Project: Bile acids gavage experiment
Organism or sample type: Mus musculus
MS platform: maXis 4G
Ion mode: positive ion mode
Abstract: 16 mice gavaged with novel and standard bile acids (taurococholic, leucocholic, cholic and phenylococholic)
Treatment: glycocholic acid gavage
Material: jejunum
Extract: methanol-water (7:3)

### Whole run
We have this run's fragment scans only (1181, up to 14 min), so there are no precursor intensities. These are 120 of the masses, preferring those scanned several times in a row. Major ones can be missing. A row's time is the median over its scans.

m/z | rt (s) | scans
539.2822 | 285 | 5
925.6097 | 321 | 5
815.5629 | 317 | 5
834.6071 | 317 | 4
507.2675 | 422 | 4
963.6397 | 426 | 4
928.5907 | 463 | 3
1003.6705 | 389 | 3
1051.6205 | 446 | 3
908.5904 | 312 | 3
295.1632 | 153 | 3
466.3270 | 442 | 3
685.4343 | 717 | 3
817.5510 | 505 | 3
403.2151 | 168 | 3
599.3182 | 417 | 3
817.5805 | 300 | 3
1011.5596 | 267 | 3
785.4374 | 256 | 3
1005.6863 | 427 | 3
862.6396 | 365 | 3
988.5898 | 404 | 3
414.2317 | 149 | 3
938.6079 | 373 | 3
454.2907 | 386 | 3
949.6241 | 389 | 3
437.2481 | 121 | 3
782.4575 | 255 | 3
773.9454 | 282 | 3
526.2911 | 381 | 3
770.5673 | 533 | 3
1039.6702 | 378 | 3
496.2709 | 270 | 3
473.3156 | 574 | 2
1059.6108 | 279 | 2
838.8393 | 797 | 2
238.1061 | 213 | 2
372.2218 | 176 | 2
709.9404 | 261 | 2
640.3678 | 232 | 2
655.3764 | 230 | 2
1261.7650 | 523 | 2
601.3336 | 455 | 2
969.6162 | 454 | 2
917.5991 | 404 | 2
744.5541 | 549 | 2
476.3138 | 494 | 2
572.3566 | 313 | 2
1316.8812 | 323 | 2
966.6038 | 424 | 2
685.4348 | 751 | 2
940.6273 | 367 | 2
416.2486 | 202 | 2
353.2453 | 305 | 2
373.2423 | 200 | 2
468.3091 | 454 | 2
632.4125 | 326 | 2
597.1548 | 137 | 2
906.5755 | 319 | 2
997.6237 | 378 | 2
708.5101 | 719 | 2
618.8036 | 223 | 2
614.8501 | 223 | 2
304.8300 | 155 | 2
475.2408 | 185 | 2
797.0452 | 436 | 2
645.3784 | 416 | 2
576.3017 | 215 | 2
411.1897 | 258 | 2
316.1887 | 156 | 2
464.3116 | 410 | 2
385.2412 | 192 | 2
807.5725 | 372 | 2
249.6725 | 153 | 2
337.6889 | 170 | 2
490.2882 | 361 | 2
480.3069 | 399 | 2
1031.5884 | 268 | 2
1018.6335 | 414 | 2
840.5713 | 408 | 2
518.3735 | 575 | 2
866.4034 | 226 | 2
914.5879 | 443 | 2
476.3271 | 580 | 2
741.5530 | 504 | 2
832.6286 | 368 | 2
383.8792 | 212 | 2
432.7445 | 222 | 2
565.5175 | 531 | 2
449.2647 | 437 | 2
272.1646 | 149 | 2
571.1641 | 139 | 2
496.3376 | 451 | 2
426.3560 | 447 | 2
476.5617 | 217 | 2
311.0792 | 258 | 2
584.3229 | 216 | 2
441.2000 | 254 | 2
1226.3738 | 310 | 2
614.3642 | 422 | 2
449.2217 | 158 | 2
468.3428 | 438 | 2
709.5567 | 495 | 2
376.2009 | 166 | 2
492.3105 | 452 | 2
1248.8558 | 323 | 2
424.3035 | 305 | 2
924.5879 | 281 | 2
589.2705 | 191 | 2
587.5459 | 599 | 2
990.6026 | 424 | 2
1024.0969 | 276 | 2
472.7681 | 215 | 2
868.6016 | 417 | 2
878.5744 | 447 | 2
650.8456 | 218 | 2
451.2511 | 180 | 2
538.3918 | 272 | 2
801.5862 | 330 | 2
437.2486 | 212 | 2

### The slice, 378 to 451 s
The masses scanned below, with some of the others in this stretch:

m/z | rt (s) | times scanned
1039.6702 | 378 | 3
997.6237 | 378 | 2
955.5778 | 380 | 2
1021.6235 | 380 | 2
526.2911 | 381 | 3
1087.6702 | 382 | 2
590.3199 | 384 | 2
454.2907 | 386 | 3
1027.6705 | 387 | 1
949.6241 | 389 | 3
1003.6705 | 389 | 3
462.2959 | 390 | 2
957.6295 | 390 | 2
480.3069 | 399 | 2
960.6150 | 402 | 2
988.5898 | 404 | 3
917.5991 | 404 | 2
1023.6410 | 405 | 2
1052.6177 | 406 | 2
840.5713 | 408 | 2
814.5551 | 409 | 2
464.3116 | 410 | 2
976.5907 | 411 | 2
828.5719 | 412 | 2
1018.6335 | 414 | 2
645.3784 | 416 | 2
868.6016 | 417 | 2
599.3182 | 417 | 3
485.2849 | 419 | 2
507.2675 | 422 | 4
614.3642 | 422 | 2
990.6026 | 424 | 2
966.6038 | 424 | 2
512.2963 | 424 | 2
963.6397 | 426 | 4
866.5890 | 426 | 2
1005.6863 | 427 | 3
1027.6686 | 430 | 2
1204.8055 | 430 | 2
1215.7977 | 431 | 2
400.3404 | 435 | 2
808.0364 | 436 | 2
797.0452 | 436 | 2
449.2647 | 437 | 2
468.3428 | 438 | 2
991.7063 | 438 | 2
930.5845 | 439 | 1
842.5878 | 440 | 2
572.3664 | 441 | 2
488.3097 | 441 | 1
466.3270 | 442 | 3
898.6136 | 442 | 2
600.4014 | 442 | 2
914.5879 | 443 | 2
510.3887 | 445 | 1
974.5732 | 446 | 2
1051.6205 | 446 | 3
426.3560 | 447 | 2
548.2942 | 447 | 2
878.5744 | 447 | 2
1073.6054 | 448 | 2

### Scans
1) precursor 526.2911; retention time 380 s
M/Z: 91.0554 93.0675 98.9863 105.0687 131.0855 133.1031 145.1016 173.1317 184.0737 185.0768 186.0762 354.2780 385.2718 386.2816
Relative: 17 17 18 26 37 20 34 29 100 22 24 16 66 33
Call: Composition C27H45NO7P+; not identified further. Confidence 0.99. Class: Glycerophospholipids.
Peak formulas, by exact mass:
131.0855: C10H11+
145.1016: C11H13+
173.1317: C13H17+
184.0737: C5H15NO4P+
386.2816: C21H41NO3P+

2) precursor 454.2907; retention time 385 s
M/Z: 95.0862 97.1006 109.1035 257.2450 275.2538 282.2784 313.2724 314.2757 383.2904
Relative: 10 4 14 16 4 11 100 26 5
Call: LPE 16:0, C21H44NO7P, [M+H]+; lysophosphatidylethanolamine by its class-specific fragments.
Peak formulas, by exact mass:
95.0862: C7H11+
97.1006: C7H13+
282.2784: C18H36NO+
313.2724: C19H37O3+
383.2904: C19H44O5P+ (C2HNO2 lost)

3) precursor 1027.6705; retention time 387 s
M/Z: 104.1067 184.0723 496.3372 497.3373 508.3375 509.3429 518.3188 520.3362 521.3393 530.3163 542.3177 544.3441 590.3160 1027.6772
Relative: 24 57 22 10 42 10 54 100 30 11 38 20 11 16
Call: Fragments with one fitting formula: 104.1067 C5H14NO+.

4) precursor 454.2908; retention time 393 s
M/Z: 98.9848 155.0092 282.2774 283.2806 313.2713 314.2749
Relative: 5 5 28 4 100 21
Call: Level 3: LPE 16:0 | C21H44NO7P | [M+H]+.
Peak formulas, by exact mass:
98.9848: H4O4P+
282.2774: C18H36NO+

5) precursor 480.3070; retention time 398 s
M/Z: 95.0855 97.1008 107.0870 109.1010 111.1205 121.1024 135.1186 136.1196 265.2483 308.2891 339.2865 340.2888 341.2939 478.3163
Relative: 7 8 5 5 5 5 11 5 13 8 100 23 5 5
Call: Fragments are those of a lysophosphatidylethanolamine. Mass fits LPE 18:1, C23H46NO7P, as [M+H]+.
Peak formulas, by exact mass:
95.0855: C7H11+
97.1008: C7H13+
109.1010: C8H13+

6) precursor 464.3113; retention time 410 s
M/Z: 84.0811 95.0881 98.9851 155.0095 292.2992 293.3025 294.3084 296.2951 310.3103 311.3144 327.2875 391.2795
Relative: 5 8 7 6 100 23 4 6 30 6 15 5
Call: Composition C23H47NO6P+; not identified further. Confidence 1.00. Class: Glycerophospholipids.
Peak formulas, by exact mass:
84.0811: C5H10N+
98.9851: H4O4P+
155.0095: C3H8O5P+
292.2992: C20H38N+
296.2951: C19H38NO+
310.3103: C20H40NO+
327.2875: C20H39O3+

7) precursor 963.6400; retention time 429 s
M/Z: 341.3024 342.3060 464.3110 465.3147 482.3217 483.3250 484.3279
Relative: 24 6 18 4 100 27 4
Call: Composition C46H97N2O14P2+; not identified further. Confidence 0.95. Class: Glycerophospholipids.
Peak formulas, by exact mass:
464.3110: C23H47NO6P+
482.3217: C23H49NO7P+

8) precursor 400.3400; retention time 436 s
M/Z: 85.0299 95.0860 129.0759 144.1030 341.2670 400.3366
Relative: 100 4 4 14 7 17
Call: Composition C23H46NO4+; not identified further. This scan alone may not settle the call. Some main peaks are unassigned, so the spectrum may be mixed.

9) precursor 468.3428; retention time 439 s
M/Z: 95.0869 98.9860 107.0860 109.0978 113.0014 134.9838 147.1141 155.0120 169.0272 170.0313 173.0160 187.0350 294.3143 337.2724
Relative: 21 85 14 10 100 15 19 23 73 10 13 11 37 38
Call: Composition C23H51NO6P+; not identified further. This scan alone may not settle the call.

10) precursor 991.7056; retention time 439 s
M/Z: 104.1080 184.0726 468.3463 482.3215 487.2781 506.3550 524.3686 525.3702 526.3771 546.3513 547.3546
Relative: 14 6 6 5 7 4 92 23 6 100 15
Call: Best ion formula, uncertain: C56H100N2O10P+. This ion alone may not settle the call.

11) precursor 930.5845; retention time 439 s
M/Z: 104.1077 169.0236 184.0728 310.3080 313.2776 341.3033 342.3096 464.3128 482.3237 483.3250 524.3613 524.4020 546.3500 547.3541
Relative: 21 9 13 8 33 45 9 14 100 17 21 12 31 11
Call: Fragments with one fitting formula: 169.0236 C6H5N2O4+, 104.1077 C5H14NO+.

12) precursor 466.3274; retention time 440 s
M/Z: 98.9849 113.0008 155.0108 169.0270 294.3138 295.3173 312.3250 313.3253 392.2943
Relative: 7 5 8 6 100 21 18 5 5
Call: Composition C23H49NO6P+; not identified further. Confidence 1.00. Class: Glycerophospholipids.
Peak formulas, by exact mass:
98.9849: H4O4P+
113.0008: CH6O4P+
155.0108: C3H8O5P+
169.0270: C4H10O5P+
294.3138: C20H40N+
312.3250: C20H42NO+
392.2943: C20H43NO4P+ (C3H6O2 lost)

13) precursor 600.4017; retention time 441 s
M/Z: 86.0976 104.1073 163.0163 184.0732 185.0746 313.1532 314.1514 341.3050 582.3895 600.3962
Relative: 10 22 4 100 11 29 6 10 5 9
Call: Level 3: LPC 24:4 | C32H58NO7P | [M+H]+.
Peak formulas, by exact mass:
104.1073: C5H14NO+
163.0163: C5H8O4P+
184.0732: C5H15NO4P+
314.1514: C15H25NO4P+
341.3050: C21H41O3+
582.3895: C32H57NO6P+ (H2O lost)
600.3962: precursor

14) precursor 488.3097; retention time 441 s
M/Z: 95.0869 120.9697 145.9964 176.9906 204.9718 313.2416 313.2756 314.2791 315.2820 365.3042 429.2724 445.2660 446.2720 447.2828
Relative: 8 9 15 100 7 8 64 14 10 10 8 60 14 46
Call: Composition C23H48NNaO6P+; not identified further. Confidence 0.98. Class: Glycerophospholipids.
Peak formulas, by exact mass:
365.3042: C21H42NaO3+
429.2724: C21H43NaO5P+ (C2H5NO lost)
445.2660: C21H43NaO6P+ (C2H5N lost)
447.2828: C21H45NaO6P+ (C2H3N lost)

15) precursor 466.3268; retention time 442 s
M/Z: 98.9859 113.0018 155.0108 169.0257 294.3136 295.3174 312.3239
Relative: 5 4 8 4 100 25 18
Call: Composition C23H49NO6P+; not identified further. Confidence 1.00. Class: Glycerophospholipids.
Peak formulas, by exact mass:
155.0108: C3H8O5P+
169.0257: C4H10O5P+
294.3136: C20H40N+

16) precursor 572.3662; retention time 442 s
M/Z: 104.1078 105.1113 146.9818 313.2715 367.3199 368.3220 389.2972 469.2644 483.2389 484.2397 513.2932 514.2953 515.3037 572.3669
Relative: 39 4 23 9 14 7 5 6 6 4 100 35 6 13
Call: Likely formula C28H56NO7P ([M+Na]+, ion C28H56NNaO7P+). Confidence 0.97. Class: Glycerophospholipids.
Peak formulas, by exact mass:
104.1078: C5H14NO+
146.9818: C2H5NaO4P+
513.2932: C25H47NaO7P+ (C3H9N lost)
572.3669: precursor

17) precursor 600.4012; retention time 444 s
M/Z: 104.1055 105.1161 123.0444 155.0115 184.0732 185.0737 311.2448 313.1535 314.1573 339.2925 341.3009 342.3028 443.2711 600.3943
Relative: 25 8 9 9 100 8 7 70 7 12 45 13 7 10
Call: lysophosphatidylcholine; LPC 24:4; C32H58NO7P; [M+H]+.
Peak formulas, by exact mass:
123.0444: C7H7O2+
184.0732: C5H15NO4P+
339.2925: C24H37N+•

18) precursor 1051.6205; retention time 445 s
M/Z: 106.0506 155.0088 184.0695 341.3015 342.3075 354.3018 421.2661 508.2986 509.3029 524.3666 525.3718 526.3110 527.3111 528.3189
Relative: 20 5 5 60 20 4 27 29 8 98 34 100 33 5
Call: Best ion formula, uncertain: C48H97N2O18P2+. Some main peaks are unassigned, so the spectrum may be mixed.

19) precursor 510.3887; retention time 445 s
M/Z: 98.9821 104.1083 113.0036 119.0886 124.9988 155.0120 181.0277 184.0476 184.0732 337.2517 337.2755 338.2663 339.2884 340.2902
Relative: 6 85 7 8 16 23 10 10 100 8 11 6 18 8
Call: Composition C26H57NO6P+; not identified further. This scan alone may not settle the call.

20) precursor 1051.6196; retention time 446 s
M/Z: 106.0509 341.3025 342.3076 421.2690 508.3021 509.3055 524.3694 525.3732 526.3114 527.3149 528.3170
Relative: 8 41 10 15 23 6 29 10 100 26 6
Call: Best ion formula, uncertain: C48H97N2O18P2+. This scan alone may not settle the call. Some main peaks are unassigned, so the spectrum may be mixed.

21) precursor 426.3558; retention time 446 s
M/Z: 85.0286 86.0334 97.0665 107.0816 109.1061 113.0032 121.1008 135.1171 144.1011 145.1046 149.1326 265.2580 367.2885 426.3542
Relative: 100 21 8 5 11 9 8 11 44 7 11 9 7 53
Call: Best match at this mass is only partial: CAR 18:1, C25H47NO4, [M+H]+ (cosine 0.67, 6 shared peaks). Ranked ion formulas (unconfirmed): C25H48NO4+ 0.65. The first would be C25H47NO4 as [M+H]+. Under C25H48NO4+: fragment formulas: 149.1326 C11H17+, 144.1011 C7H14NO2+, 135.1171 C10H15+, 121.1008 C9H13+, 85.0286 C4H5O2+.

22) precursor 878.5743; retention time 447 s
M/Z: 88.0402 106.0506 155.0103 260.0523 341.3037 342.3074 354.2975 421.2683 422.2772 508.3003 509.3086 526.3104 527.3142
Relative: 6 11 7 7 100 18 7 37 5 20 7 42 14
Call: Best ion formula, uncertain: C45H85NO13P+. This scan alone may not settle the call. Confidence 0.70.
Peak formulas, by exact mass:
155.0103: C3H8O5P+
260.0523: C6H15NO8P+
341.3037: C21H41O3+
422.2772: C20H40NO8+
508.3003: C24H47NO8P+
509.3086: C28H45O8+
526.3104: C28H46O9+•

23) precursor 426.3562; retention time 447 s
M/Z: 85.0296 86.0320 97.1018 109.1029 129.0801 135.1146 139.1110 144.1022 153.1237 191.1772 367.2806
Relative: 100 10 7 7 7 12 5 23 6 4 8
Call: Composition C25H48NO4+; not identified further. This scan alone may not settle the call.

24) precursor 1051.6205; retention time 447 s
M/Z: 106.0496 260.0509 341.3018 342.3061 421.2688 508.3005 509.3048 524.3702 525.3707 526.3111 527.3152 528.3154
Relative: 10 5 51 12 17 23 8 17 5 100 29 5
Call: Best ion formula, uncertain: C48H97N2O18P2+. This scan alone may not settle the call. Some main peaks are unassigned, so the spectrum may be mixed.

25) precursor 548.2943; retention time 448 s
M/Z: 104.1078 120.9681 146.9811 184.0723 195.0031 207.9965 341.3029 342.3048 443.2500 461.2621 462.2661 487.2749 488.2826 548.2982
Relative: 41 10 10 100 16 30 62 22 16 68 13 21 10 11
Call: Composition C24H48NNaO9P+; not identified further. Confidence 0.93. Class: Glycerophospholipids.
Peak formulas, by exact mass:
104.1078: C5H14NO+
120.9681: C2H2O4P+
146.9811: C2H5NaO4P+
195.0031: C3H9NaO6P+
341.3029: C21H41O3+
461.2621: C21H43NaO7P+ (C3H5NO2 lost)
548.2982: precursor

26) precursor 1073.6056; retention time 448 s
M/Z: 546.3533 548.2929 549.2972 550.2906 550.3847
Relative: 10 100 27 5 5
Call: Best ion formula, uncertain: C48H96N2NaO18P2+. This ion alone may not settle the call. Some main peaks are unassigned, so the spectrum may be mixed.

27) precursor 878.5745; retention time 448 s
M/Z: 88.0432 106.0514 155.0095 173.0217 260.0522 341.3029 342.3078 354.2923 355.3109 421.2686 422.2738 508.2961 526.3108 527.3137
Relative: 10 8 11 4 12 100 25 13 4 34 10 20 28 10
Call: Best ion formula, uncertain: C45H85NO13P+. This scan alone may not settle the call. Confidence 0.68.
Peak formulas, by exact mass:
155.0095: C3H8O5P+
173.0217: C3H10O6P+
260.0522: C6H15NO8P+
341.3029: C21H41O3+
421.2686: C21H42O6P+
526.3108: C24H49NO9P+

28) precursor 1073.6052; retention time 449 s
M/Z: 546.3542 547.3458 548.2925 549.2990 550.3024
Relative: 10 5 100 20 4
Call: Best ion formula, uncertain: C48H96N2NaO18P2+. This ion alone may not settle the call. Some main peaks are unassigned, so the spectrum may be mixed.

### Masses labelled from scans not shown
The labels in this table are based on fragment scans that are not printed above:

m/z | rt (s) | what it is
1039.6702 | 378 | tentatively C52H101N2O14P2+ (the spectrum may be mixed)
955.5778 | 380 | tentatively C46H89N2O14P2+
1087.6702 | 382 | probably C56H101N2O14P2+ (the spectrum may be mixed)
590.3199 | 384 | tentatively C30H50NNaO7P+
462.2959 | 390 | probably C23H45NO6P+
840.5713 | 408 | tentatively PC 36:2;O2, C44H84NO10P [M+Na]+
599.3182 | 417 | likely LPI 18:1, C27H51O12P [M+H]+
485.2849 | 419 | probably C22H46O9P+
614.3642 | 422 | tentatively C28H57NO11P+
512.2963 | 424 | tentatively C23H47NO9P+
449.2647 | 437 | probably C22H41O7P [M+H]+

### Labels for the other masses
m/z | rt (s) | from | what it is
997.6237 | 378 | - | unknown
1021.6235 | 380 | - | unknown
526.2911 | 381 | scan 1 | C27H45NO7P+
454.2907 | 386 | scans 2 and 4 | LPE 16:0, C21H44NO7P [M+H]+
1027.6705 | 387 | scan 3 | unknown
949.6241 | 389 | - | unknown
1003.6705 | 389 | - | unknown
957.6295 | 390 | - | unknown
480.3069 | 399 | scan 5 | LPE 18:1, C23H46NO7P [M+H]+
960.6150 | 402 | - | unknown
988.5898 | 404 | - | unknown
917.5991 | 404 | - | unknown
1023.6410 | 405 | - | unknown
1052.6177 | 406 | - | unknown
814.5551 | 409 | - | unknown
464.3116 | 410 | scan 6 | C23H47NO6P+
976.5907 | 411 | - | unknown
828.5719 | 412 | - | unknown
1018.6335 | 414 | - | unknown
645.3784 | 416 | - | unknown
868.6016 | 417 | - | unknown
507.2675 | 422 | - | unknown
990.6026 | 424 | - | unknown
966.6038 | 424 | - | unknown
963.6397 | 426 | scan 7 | C46H97N2O14P2+
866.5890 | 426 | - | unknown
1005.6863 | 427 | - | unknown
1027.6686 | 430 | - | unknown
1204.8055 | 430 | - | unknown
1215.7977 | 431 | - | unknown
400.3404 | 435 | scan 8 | probably C23H46NO4+ (the spectrum may be mixed)
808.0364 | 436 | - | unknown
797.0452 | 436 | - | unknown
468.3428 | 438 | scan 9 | probably C23H51NO6P+
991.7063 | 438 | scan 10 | tentatively C56H100N2O10P+
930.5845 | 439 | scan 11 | unknown
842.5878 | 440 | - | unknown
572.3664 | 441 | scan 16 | probably C28H56NO7P [M+Na]+
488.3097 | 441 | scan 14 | C23H48NNaO6P+
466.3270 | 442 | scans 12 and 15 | C23H49NO6P+
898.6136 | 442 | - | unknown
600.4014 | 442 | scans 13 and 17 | LPC 24:4, C32H58NO7P [M+H]+
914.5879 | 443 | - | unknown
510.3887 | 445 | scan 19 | probably C26H57NO6P+
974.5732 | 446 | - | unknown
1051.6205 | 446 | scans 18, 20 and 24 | tentatively C48H97N2O18P2+ (the spectrum may be mixed)
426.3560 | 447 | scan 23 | probably C25H48NO4+
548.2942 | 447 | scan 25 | C24H48NNaO9P+
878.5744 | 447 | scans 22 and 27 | tentatively C45H85NO13P+
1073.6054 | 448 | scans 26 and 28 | tentatively C48H96N2NaO18P2+ (the spectrum may be mixed)